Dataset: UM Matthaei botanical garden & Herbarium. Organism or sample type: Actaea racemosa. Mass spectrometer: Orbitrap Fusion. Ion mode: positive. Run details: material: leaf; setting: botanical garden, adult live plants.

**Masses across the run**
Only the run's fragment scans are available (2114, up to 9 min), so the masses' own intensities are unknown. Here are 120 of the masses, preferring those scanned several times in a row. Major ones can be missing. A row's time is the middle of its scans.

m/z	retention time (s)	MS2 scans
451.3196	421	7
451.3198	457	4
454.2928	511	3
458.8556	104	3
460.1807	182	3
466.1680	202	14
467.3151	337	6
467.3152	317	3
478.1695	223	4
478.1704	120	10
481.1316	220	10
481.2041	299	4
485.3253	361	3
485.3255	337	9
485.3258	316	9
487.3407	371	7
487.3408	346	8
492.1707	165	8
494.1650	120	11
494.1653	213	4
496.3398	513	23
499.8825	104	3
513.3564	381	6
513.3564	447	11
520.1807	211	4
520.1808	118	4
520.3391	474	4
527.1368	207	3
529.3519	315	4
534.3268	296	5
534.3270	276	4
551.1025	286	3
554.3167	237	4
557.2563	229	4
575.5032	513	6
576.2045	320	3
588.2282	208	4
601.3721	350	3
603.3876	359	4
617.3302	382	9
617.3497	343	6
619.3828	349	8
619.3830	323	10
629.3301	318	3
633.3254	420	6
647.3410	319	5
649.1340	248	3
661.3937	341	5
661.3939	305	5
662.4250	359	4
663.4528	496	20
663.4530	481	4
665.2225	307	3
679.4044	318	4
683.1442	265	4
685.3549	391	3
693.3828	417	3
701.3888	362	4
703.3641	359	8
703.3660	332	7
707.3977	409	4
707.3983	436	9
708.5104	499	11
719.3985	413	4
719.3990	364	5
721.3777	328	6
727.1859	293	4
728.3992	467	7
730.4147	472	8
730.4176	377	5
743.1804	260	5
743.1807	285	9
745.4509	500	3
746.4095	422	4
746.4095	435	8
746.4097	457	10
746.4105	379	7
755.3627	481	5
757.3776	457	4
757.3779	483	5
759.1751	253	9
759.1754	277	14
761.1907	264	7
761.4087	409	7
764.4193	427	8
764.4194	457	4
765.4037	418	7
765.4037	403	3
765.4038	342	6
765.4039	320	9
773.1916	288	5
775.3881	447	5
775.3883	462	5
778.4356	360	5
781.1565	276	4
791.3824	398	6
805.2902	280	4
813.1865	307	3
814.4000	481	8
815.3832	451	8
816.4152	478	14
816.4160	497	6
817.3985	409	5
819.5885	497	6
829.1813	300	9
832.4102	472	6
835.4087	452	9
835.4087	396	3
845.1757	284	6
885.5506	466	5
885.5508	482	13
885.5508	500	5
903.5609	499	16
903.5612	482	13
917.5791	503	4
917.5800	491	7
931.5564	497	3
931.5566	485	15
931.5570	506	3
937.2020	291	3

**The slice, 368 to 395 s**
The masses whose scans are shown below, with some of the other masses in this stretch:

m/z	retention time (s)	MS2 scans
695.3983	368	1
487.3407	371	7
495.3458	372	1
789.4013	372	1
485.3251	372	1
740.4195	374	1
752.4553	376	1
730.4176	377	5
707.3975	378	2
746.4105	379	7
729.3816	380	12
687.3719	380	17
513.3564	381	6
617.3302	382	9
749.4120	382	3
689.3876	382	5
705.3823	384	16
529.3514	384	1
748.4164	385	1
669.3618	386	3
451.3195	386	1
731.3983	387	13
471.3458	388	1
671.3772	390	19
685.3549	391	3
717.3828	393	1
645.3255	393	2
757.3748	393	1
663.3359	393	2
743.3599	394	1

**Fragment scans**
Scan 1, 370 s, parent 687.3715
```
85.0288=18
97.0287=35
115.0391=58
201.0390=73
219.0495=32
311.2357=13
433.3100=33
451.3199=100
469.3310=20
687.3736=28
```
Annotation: Best ion formula, uncertain: C38H55O11+.
Assigned peaks:
  m/z 687.3736 C38H55O11+ precursor
  m/z 469.3310 C30H45O4+
  m/z 451.3199 C30H43O3+
  m/z 433.3100 C30H41O2+
  m/z 311.2357 C22H31O+
  m/z 219.0495 C8H11O7+
  m/z 201.0390 C8H9O6+
  m/z 115.0391 C5H7O3+
  m/z 97.0287 C5H5O2+
  m/z 85.0288 C4H5O2+

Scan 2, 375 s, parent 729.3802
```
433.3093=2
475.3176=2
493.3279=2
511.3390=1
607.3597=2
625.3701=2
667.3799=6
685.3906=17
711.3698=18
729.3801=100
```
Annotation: C38H58NaO12+; most likely C38H58O12 as [M+Na]+. No structure assigned.
Structure candidates for C38H58O12 [M+Na]+, most likely first:
  CC1C2OC(C)(C)C(O)C2(O)OC2CC3(C)C4CCC5C(C)(C)C(OC6OCC(O)C(O)C6OC(=O)CC(=O)O)CCC56CC46CCC3(C)C21, p=0.18
  not listed, p=0.82
Assigned peaks:
  m/z 729.3801 C38H58NaO12+ precursor
  m/z 711.3698 C38H56NaO11+ (loss of H2O)
  m/z 685.3906 C37H58NaO10+ (loss of CO2)
  m/z 667.3799 C37H56NaO9+ (loss of CH2O3)
  m/z 625.3701 C35H54NaO8+
  m/z 607.3597 C35H52NaO7+
  m/z 511.3390 C30H48NaO5+
  m/z 493.3279 C30H46NaO4+
  m/z 475.3176 C30H44NaO3+

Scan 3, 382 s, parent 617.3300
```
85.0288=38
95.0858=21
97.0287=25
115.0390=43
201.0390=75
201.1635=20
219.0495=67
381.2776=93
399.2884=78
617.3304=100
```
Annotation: Best ion formula, uncertain: C34H49O10+.
Assigned peaks:
  m/z 617.3304 C34H49O10+ precursor
  m/z 399.2884 C26H39O3+
  m/z 381.2776 C26H37O2+
  m/z 219.0495 C8H11O7+
  m/z 201.1635 C15H21+
  m/z 201.0390 C8H9O6+
  m/z 115.0390 C5H7O3+
  m/z 97.0287 C5H5O2+
  m/z 95.0858 C7H11+
  m/z 85.0288 C4H5O2+

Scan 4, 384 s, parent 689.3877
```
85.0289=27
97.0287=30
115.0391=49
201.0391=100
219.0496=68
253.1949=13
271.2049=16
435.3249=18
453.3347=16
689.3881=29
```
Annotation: Best ion formula, uncertain: C38H57O11+.
Assigned peaks:
  m/z 689.3881 C38H57O11+ precursor
  m/z 453.3347 C30H45O3+
  m/z 435.3249 C30H43O2+
  m/z 271.2049 C19H27O+
  m/z 253.1949 C19H25+
  m/z 219.0496 C8H11O7+
  m/z 201.0391 C8H9O6+
  m/z 115.0391 C5H7O3+
  m/z 97.0287 C5H5O2+
  m/z 85.0289 C4H5O2+

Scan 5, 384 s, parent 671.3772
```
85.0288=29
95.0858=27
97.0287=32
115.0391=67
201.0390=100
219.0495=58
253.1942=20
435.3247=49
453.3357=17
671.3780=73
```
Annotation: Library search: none. Candidate ion formulas, none certain: C38H55O10+, score 0.27. Low-mass fragments fit 115.0391 C5H7O3+, 97.0287 C5H5O2+, 95.0858 C7H11+, 85.0288 C4H5O2+.

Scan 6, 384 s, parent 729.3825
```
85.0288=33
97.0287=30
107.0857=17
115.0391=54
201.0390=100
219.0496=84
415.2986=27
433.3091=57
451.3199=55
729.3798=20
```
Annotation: C38H58NaO12+; most likely C38H58O12 as [M+Na]+. No structure assigned. A better scan would help confirm this.
Assigned peaks:
  m/z 729.3798 C38H58NaO12+ precursor
  m/z 219.0496 C8H11O7+
  m/z 201.0390 C8H9O6+
  m/z 115.0391 C5H7O3+
  m/z 107.0857 C8H11+
  m/z 97.0287 C5H5O2+
  m/z 85.0288 C4H5O2+

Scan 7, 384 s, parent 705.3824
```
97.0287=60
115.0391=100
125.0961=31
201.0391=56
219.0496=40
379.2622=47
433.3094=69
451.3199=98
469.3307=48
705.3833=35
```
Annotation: C38H57O12+; most likely C38H56O12 as [M+H]+. No structure assigned.
Assigned peaks:
  m/z 705.3833 C38H57O12+ precursor
  m/z 469.3307 C30H45O4+
  m/z 451.3199 C30H43O3+
  m/z 433.3094 C30H41O2+
  m/z 379.2622 C26H35O2+
  m/z 219.0496 C8H11O7+
  m/z 201.0391 C8H9O6+
  m/z 125.0961 C8H13O+
  m/z 115.0391 C5H7O3+
  m/z 97.0287 C5H5O2+

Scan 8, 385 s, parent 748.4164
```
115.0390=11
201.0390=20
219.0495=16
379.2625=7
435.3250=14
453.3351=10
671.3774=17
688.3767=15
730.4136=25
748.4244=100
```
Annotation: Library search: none. No formula scored well. Low-mass fragments fit 115.0390 C5H7O3+.

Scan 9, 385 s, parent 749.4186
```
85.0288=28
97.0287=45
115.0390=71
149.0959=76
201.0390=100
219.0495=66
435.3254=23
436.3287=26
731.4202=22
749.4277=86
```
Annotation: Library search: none. No formula scored well. Low-mass fragments fit 115.0390 C5H7O3+, 97.0287 C5H5O2+, 85.0288 C4H5O2+.

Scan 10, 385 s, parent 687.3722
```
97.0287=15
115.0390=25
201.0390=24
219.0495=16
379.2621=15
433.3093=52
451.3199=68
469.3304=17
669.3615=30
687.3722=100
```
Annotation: Best ion formula, uncertain: C38H55O11+.
Assigned peaks:
  m/z 687.3722 C38H55O11+ precursor
  m/z 669.3615 C38H53O10+ (loss of H2O)
  m/z 469.3304 C30H45O4+
  m/z 451.3199 C30H43O3+
  m/z 433.3093 C30H41O2+
  m/z 379.2621 C26H35O2+
  m/z 219.0495 C8H11O7+
  m/z 201.0390 C8H9O6+
  m/z 115.0390 C5H7O3+
  m/z 97.0287 C5H5O2+

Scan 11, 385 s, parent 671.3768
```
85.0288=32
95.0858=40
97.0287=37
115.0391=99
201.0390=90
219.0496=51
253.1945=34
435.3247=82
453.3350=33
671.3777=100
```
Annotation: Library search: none. Candidate ion formulas, none certain: C31H60O13P+, score 0.26; C38H55O10+, score 0.17. Low-mass fragments fit 115.0391 C5H7O3+, 97.0287 C5H5O2+, 95.0858 C7H11+, 85.0288 C4H5O2+.

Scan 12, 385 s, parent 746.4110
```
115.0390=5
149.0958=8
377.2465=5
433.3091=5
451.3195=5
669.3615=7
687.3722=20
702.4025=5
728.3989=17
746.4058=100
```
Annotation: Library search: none. Candidate ion formulas, none certain: C40H60NO12+, score 0.84; C38H61NNaO12+, score 0.11. The first would be C40H59NO12 as [M+H]+. If C40H60NO12+: assigned product ions: 728.3989 C40H58NO11+, 687.3722 C38H55O11+, 669.3615 C38H53O10+, 451.3195 C30H43O3+, 433.3091 C30H41O2+, 377.2465 C26H33O2+, 149.0958 C10H13O+, 115.0390 C5H7O3+. Mass differences fit H2O to 728.3989.

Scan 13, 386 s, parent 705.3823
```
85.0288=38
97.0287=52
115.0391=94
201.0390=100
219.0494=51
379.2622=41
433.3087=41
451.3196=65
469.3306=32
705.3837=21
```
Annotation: C38H57O12+; most likely C38H56O12 as [M+H]+. No structure assigned.
Assigned peaks:
  m/z 705.3837 C38H57O12+ precursor
  m/z 469.3306 C30H45O4+
  m/z 451.3196 C30H43O3+
  m/z 433.3087 C30H41O2+
  m/z 379.2622 C26H35O2+
  m/z 219.0494 C8H11O7+
  m/z 201.0390 C8H9O6+
  m/z 115.0391 C5H7O3+
  m/z 97.0287 C5H5O2+
  m/z 85.0288 C4H5O2+

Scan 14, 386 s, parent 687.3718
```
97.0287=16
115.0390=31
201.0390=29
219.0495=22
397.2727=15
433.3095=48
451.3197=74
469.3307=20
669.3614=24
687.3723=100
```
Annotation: Best ion formula, uncertain: C38H55O11+.
Assigned peaks:
  m/z 687.3723 C38H55O11+ precursor
  m/z 669.3614 C38H53O10+ (loss of H2O)
  m/z 469.3307 C30H45O4+
  m/z 451.3197 C30H43O3+
  m/z 433.3095 C30H41O2+
  m/z 397.2727 C26H37O3+
  m/z 219.0495 C8H11O7+
  m/z 201.0390 C8H9O6+
  m/z 115.0390 C5H7O3+
  m/z 97.0287 C5H5O2+

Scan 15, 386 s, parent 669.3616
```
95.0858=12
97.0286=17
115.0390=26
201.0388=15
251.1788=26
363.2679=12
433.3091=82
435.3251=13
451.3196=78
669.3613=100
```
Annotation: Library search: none. Candidate ion formulas, none certain: C38H53O10+, score 0.50; C31H58O13P+, score 0.40; C36H54NaO10+, score 0.09. Low-mass fragments fit 115.0390 C5H7O3+, 97.0286 C5H5O2+, 95.0858 C7H11+.

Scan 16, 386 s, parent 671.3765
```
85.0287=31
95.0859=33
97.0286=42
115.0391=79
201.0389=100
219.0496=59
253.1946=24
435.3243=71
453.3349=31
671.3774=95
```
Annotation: Best ion formula, uncertain: C36H56NaO10+. Another ion of the same compound would help confirm this.
Assigned peaks:
  m/z 671.3774 C36H56NaO10+ precursor
  m/z 253.1946 C19H25+
  m/z 219.0496 C8H11O7+
  m/z 201.0389 C8H9O6+
  m/z 115.0391 C5H7O3+
  m/z 97.0286 C5H5O2+
  m/z 95.0859 C7H11+
  m/z 85.0287 C4H5O2+

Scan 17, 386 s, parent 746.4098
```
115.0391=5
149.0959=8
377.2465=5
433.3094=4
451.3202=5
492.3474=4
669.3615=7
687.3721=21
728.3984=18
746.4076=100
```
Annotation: Best ion formula, uncertain: C40H60NO12+. Another ion of the same compound would help confirm this.
Assigned peaks:
  m/z 746.4076 C40H60NO12+ precursor
  m/z 728.3984 C40H58NO11+ (loss of H2O)
  m/z 687.3721 C38H55O11+ (loss of C2H5NO)
  m/z 669.3615 C38H53O10+ (loss of C2H7NO2)
  m/z 492.3474 C32H46NO3+
  m/z 451.3202 C30H43O3+
  m/z 433.3094 C30H41O2+
  m/z 377.2465 C26H33O2+
  m/z 149.0959 C10H13O+
  m/z 115.0391 C5H7O3+

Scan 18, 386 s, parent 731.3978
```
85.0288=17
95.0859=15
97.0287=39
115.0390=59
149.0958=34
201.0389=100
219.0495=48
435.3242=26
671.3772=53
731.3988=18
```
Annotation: Best ion formula, uncertain: C40H59O12+. A better scan would help confirm this.
Assigned peaks:
  m/z 731.3988 C40H59O12+ precursor
  m/z 671.3772 C38H55O10+ (loss of C2H4O2)
  m/z 435.3242 C30H43O2+
  m/z 219.0495 C8H11O7+
  m/z 201.0389 C8H9O6+
  m/z 149.0958 C10H13O+
  m/z 115.0390 C5H7O3+
  m/z 97.0287 C5H5O2+
  m/z 95.0859 C7H11+
  m/z 85.0288 C4H5O2+

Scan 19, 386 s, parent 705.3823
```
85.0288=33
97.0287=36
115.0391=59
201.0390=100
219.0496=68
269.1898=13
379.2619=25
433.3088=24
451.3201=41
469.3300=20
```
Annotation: C38H57O12+; most likely C38H56O12 as [M+H]+. No structure assigned.
Assigned peaks:
  m/z 469.3300 C30H45O4+
  m/z 451.3201 C30H43O3+
  m/z 433.3088 C30H41O2+
  m/z 379.2619 C26H35O2+
  m/z 269.1898 C19H25O+
  m/z 219.0496 C8H11O7+
  m/z 201.0390 C8H9O6+
  m/z 115.0391 C5H7O3+
  m/z 97.0287 C5H5O2+
  m/z 85.0288 C4H5O2+

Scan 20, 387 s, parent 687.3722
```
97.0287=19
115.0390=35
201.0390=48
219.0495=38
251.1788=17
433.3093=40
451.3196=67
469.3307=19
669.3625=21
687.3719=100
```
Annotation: Best ion formula, uncertain: C38H55O11+.
Assigned peaks:
  m/z 687.3719 C38H55O11+ precursor
  m/z 669.3625 C38H53O10+ (loss of H2O)
  m/z 469.3307 C30H45O4+
  m/z 451.3196 C30H43O3+
  m/z 433.3093 C30H41O2+
  m/z 251.1788 C19H23+
  m/z 219.0495 C8H11O7+
  m/z 201.0390 C8H9O6+
  m/z 115.0390 C5H7O3+
  m/z 97.0287 C5H5O2+

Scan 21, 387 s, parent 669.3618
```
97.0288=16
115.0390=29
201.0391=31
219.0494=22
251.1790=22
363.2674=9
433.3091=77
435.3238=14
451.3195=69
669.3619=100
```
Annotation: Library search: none. Candidate ion formulas, none certain: C31H58O13P+, score 0.25. Low-mass fragments fit 115.0390 C5H7O3+, 97.0288 C5H5O2+.

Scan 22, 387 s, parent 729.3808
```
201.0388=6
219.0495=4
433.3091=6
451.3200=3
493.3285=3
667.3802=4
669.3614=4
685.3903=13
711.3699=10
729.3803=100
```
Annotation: C38H58NaO12+; most likely C38H58O12 as [M+Na]+. No structure assigned.
Structure candidates for C38H58O12 [M+Na]+, most likely first:
  CC1C2OC(C)(C)C(O)C2(O)OC2CC3(C)C4CCC5C(C)(C)C(OC6OCC(O)C(O)C6OC(=O)CC(=O)O)CCC56CC46CCC3(C)C21, p=0.18
  not listed, p=0.82
Assigned peaks:
  m/z 729.3803 C38H58NaO12+ precursor
  m/z 711.3699 C38H56NaO11+ (loss of H2O)
  m/z 685.3903 C37H58NaO10+ (loss of CO2)
  m/z 669.3614 C36H54NaO10+ (loss of C2H4O2)
  m/z 667.3802 C37H56NaO9+ (loss of CH2O3)
  m/z 493.3285 C30H46NaO4+
  m/z 219.0495 C8H11O7+
  m/z 201.0388 C8H9O6+

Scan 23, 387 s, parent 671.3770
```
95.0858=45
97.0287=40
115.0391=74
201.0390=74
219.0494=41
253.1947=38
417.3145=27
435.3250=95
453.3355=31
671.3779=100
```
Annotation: Best ion formula, uncertain: C36H56NaO10+. Another ion of the same compound would help confirm this.
Assigned peaks:
  m/z 671.3779 C36H56NaO10+ precursor
  m/z 253.1947 C19H25+
  m/z 219.0494 C8H11O7+
  m/z 201.0390 C8H9O6+
  m/z 115.0391 C5H7O3+
  m/z 97.0287 C5H5O2+
  m/z 95.0858 C7H11+

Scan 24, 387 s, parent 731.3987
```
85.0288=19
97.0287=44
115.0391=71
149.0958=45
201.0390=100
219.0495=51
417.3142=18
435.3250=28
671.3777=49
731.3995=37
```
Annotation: Best ion formula, uncertain: C40H59O12+.
Assigned peaks:
  m/z 731.3995 C40H59O12+ precursor
  m/z 671.3777 C38H55O10+ (loss of C2H4O2)
  m/z 435.3250 C30H43O2+
  m/z 417.3142 C30H41O+
  m/z 219.0495 C8H11O7+
  m/z 201.0390 C8H9O6+
  m/z 149.0958 C10H13O+
  m/z 115.0391 C5H7O3+
  m/z 97.0287 C5H5O2+
  m/z 85.0288 C4H5O2+

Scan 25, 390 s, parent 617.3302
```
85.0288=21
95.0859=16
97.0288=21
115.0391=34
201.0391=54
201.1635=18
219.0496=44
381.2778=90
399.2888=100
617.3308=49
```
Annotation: Best ion formula, uncertain: C34H49O10+.
Assigned peaks:
  m/z 617.3308 C34H49O10+ precursor
  m/z 399.2888 C26H39O3+
  m/z 381.2778 C26H37O2+
  m/z 219.0496 C8H11O7+
  m/z 201.1635 C15H21+
  m/z 201.0391 C8H9O6+
  m/z 115.0391 C5H7O3+
  m/z 97.0288 C5H5O2+
  m/z 95.0859 C7H11+
  m/z 85.0288 C4H5O2+

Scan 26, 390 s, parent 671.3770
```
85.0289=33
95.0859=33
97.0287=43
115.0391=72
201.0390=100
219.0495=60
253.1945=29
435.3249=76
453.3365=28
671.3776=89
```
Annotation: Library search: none. Candidate ion formulas, none certain: C38H55O10+, score 0.21. Low-mass fragments fit 115.0391 C5H7O3+, 97.0287 C5H5O2+, 95.0859 C7H11+, 85.0289 C4H5O2+.

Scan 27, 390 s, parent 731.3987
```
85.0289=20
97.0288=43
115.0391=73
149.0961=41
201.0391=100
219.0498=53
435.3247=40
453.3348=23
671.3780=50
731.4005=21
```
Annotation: Best ion formula, uncertain: C40H59O12+.
Assigned peaks:
  m/z 731.4005 C40H59O12+ precursor
  m/z 671.3780 C38H55O10+ (loss of C2H4O2)
  m/z 453.3348 C30H45O3+
  m/z 435.3247 C30H43O2+
  m/z 219.0498 C8H11O7+
  m/z 201.0391 C8H9O6+
  m/z 149.0961 C10H13O+
  m/z 115.0391 C5H7O3+
  m/z 97.0288 C5H5O2+
  m/z 85.0289 C4H5O2+

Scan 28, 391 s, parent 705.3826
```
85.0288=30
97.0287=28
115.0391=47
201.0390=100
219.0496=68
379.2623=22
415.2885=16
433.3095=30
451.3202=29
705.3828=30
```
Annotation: C38H57O12+; most likely C38H56O12 as [M+H]+. No structure assigned.
Assigned peaks:
  m/z 705.3828 C38H57O12+ precursor
  m/z 451.3202 C30H43O3+
  m/z 433.3095 C30H41O2+
  m/z 379.2623 C26H35O2+
  m/z 219.0496 C8H11O7+
  m/z 201.0390 C8H9O6+
  m/z 115.0391 C5H7O3+
  m/z 97.0287 C5H5O2+
  m/z 85.0288 C4H5O2+

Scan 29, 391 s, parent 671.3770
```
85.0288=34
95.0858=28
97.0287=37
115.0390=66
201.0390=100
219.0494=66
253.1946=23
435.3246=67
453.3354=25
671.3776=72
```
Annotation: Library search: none. Candidate ion formulas, none certain: C31H60O13P+, score 0.26; C38H55O10+, score 0.20. Low-mass fragments fit 115.0390 C5H7O3+, 97.0287 C5H5O2+, 95.0858 C7H11+, 85.0288 C4H5O2+.

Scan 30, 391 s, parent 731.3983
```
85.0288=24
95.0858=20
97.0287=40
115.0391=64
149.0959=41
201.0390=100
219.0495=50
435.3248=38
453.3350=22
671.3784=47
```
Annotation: Best ion formula, uncertain: C40H59O12+.
Assigned peaks:
  m/z 671.3784 C38H55O10+ (loss of C2H4O2)
  m/z 453.3350 C30H45O3+
  m/z 435.3248 C30H43O2+
  m/z 219.0495 C8H11O7+
  m/z 201.0390 C8H9O6+
  m/z 149.0959 C10H13O+
  m/z 115.0391 C5H7O3+
  m/z 97.0287 C5H5O2+
  m/z 95.0858 C7H11+
  m/z 85.0288 C4H5O2+

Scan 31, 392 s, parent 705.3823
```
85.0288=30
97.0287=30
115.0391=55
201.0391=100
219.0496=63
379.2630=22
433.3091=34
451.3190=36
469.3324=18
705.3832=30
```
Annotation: C38H57O12+; most likely C38H56O12 as [M+H]+. No structure assigned.
Assigned peaks:
  m/z 705.3832 C38H57O12+ precursor
  m/z 469.3324 C30H45O4+
  m/z 451.3190 C30H43O3+
  m/z 433.3091 C30H41O2+
  m/z 379.2630 C26H35O2+
  m/z 219.0496 C8H11O7+
  m/z 201.0391 C8H9O6+
  m/z 115.0391 C5H7O3+
  m/z 97.0287 C5H5O2+
  m/z 85.0288 C4H5O2+

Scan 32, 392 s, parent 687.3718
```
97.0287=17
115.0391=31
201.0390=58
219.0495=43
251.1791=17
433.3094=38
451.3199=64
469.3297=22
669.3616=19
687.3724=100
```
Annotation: Best ion formula, uncertain: C38H55O11+.
Assigned peaks:
  m/z 687.3724 C38H55O11+ precursor
  m/z 669.3616 C38H53O10+ (loss of H2O)
  m/z 469.3297 C30H45O4+
  m/z 451.3199 C30H43O3+
  m/z 433.3094 C30H41O2+
  m/z 251.1791 C19H23+
  m/z 219.0495 C8H11O7+
  m/z 201.0390 C8H9O6+
  m/z 115.0391 C5H7O3+
  m/z 97.0287 C5H5O2+

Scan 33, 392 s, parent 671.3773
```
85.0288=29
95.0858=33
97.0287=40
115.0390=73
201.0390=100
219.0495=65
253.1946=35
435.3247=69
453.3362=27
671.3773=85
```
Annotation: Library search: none. Candidate ion formulas, none certain: C38H55O10+, score 0.30. Low-mass fragments fit 115.0390 C5H7O3+, 97.0287 C5H5O2+, 95.0858 C7H11+, 85.0288 C4H5O2+.

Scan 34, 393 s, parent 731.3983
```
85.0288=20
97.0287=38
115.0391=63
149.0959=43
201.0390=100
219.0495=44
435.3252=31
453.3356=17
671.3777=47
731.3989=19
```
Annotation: Best ion formula, uncertain: C40H59O12+.
Assigned peaks:
  m/z 731.3989 C40H59O12+ precursor
  m/z 671.3777 C38H55O10+ (loss of C2H4O2)
  m/z 453.3356 C30H45O3+
  m/z 435.3252 C30H43O2+
  m/z 219.0495 C8H11O7+
  m/z 201.0390 C8H9O6+
  m/z 149.0959 C10H13O+
  m/z 115.0391 C5H7O3+
  m/z 97.0287 C5H5O2+
  m/z 85.0288 C4H5O2+

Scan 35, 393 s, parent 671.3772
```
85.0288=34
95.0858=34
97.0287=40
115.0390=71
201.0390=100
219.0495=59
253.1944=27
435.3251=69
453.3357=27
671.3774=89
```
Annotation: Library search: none. Candidate ion formulas, none certain: C38H55O10+, score 0.27. Low-mass fragments fit 115.0390 C5H7O3+, 97.0287 C5H5O2+, 95.0858 C7H11+, 85.0288 C4H5O2+.

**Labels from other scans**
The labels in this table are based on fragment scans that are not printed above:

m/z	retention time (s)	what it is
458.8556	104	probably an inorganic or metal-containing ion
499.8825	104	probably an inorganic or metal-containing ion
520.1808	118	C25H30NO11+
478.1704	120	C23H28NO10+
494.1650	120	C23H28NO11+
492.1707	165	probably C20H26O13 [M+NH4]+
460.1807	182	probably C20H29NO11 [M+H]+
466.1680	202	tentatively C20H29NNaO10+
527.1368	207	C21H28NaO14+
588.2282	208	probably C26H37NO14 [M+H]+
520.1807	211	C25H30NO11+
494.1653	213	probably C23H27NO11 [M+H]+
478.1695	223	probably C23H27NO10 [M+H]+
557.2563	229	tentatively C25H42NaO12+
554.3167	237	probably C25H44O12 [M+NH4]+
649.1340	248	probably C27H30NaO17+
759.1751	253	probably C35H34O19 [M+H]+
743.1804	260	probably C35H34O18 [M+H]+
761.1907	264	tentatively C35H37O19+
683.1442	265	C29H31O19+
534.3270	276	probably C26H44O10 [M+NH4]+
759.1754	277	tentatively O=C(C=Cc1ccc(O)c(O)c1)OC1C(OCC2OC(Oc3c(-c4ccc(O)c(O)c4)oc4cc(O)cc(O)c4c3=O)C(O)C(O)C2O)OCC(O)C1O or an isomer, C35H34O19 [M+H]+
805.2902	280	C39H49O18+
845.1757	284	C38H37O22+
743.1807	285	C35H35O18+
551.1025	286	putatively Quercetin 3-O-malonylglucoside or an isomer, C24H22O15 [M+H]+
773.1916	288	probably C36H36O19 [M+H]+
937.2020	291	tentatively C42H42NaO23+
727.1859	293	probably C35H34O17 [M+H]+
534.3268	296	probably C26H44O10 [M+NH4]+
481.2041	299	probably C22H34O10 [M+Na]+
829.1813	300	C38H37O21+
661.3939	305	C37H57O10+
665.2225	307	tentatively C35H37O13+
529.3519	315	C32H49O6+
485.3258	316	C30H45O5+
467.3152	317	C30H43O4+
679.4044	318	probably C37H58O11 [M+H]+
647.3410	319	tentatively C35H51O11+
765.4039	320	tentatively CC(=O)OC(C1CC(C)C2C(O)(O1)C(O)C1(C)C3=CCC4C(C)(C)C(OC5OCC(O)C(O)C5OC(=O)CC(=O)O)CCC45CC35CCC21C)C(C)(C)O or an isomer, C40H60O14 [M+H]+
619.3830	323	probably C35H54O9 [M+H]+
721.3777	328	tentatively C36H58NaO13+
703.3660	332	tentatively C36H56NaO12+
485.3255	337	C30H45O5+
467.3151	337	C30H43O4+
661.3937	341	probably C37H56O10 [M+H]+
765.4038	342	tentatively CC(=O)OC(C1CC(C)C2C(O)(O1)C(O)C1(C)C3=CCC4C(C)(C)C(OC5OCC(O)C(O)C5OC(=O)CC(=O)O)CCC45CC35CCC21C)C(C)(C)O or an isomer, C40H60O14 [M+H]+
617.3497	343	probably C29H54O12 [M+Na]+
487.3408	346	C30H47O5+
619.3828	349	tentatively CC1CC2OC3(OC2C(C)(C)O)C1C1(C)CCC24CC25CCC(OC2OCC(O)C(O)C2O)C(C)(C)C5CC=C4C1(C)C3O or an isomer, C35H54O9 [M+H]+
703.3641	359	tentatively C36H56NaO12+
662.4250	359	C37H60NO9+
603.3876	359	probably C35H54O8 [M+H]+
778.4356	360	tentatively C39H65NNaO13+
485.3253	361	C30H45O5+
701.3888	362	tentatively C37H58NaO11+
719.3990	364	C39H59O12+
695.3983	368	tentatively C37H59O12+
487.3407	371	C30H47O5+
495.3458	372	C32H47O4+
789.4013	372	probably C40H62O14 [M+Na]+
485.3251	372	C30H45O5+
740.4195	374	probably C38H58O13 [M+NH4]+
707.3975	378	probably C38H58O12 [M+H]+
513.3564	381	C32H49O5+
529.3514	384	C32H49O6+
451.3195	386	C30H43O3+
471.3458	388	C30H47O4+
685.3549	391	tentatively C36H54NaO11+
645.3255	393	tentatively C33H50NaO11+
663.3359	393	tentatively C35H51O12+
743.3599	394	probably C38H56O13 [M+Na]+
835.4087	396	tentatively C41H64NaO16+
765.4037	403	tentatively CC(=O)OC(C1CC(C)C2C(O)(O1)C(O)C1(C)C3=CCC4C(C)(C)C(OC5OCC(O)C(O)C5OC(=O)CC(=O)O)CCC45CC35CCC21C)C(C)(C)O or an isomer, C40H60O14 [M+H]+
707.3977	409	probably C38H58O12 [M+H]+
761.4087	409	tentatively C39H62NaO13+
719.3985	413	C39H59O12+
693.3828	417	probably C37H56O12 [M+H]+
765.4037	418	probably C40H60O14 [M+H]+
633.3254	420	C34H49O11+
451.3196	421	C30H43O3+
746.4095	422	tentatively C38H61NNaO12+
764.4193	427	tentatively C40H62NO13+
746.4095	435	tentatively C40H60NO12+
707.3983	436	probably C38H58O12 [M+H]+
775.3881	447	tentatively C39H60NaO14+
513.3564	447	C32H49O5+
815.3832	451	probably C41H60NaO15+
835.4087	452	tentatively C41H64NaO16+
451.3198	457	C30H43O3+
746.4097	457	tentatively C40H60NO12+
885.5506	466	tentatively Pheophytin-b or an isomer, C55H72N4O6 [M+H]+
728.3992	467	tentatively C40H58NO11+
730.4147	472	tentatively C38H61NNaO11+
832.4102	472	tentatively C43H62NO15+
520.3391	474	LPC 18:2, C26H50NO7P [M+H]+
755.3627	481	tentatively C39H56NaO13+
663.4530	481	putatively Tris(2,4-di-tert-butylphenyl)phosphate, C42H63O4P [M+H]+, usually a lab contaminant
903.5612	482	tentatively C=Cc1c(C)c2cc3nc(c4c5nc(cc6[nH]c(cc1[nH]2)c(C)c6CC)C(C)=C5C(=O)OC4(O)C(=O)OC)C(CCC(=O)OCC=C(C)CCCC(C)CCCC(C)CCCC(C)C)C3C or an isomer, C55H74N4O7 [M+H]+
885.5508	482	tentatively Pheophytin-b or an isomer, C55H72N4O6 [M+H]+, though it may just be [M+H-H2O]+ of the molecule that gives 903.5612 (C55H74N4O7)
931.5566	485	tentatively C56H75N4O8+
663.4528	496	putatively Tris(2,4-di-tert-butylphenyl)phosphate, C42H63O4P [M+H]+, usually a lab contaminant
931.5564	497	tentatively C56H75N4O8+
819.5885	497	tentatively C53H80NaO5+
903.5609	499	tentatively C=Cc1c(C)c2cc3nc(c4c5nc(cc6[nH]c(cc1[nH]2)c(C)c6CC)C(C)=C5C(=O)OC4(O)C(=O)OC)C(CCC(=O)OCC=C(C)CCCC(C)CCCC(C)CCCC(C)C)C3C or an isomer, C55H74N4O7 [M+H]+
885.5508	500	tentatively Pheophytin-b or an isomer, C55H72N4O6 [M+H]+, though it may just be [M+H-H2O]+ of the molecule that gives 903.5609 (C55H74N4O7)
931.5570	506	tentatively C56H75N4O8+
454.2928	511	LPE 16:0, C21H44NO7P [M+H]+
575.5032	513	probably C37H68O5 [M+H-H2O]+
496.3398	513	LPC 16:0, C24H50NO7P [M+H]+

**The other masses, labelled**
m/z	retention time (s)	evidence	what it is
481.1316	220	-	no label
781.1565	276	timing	probably [M+Na]+ of the molecule that gives 759.1754 (C35H34O19)
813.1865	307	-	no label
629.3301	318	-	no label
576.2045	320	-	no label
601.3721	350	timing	probably [M+H-H2O]+ of the molecule that gives 619.3828 (C35H54O9)
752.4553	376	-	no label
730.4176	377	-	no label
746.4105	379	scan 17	tentatively C40H60NO12+
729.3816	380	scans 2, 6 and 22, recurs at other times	probably C38H58O12 [M+Na]+ (perhaps background, or a peak's tail)
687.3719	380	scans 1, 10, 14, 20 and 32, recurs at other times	tentatively C38H55O11+ (perhaps background, or a peak's tail)
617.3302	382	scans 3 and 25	tentatively C34H49O10+
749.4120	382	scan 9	no label
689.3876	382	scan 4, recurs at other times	tentatively C38H57O11+ (perhaps background, or a peak's tail)
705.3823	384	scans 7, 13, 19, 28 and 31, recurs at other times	probably C38H56O12 [M+H]+ (perhaps background, or a peak's tail)
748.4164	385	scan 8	no label
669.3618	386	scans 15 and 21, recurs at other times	no label (perhaps background, or a peak's tail)
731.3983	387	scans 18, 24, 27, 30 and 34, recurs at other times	tentatively C40H59O12+ (perhaps background, or a peak's tail)
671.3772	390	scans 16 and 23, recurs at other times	tentatively C36H56NaO10+ (perhaps background, or a peak's tail)
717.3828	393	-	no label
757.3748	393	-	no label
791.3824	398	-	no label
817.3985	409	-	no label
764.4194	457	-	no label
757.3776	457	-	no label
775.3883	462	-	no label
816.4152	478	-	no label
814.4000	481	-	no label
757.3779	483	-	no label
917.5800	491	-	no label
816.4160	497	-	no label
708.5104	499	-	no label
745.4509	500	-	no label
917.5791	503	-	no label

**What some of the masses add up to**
- At 277 s, 2 masses probably come from one molecule, tentatively O=C(C=Cc1ccc(O)c(O)c1)OC1C(OCC2OC(Oc3c(-c4ccc(O)c(O)c4)oc4cc(O)cc(O)c4c3=O)C(O)C(O)C2O)OCC(O)C1O or an isomer (C35H34O19): 759.1754 [M+H]+ and 781.1565 [M+Na]+.
- At 349 s, 2 masses probably come from one molecule, tentatively CC1CC2OC3(OC2C(C)(C)O)C1C1(C)CCC24CC25CCC(OC2OCC(O)C(O)C2O)C(C)(C)C5CC=C4C1(C)C3O or an isomer (C35H54O9): 619.3828 [M+H]+ and 601.3721 [M+H-H2O]+.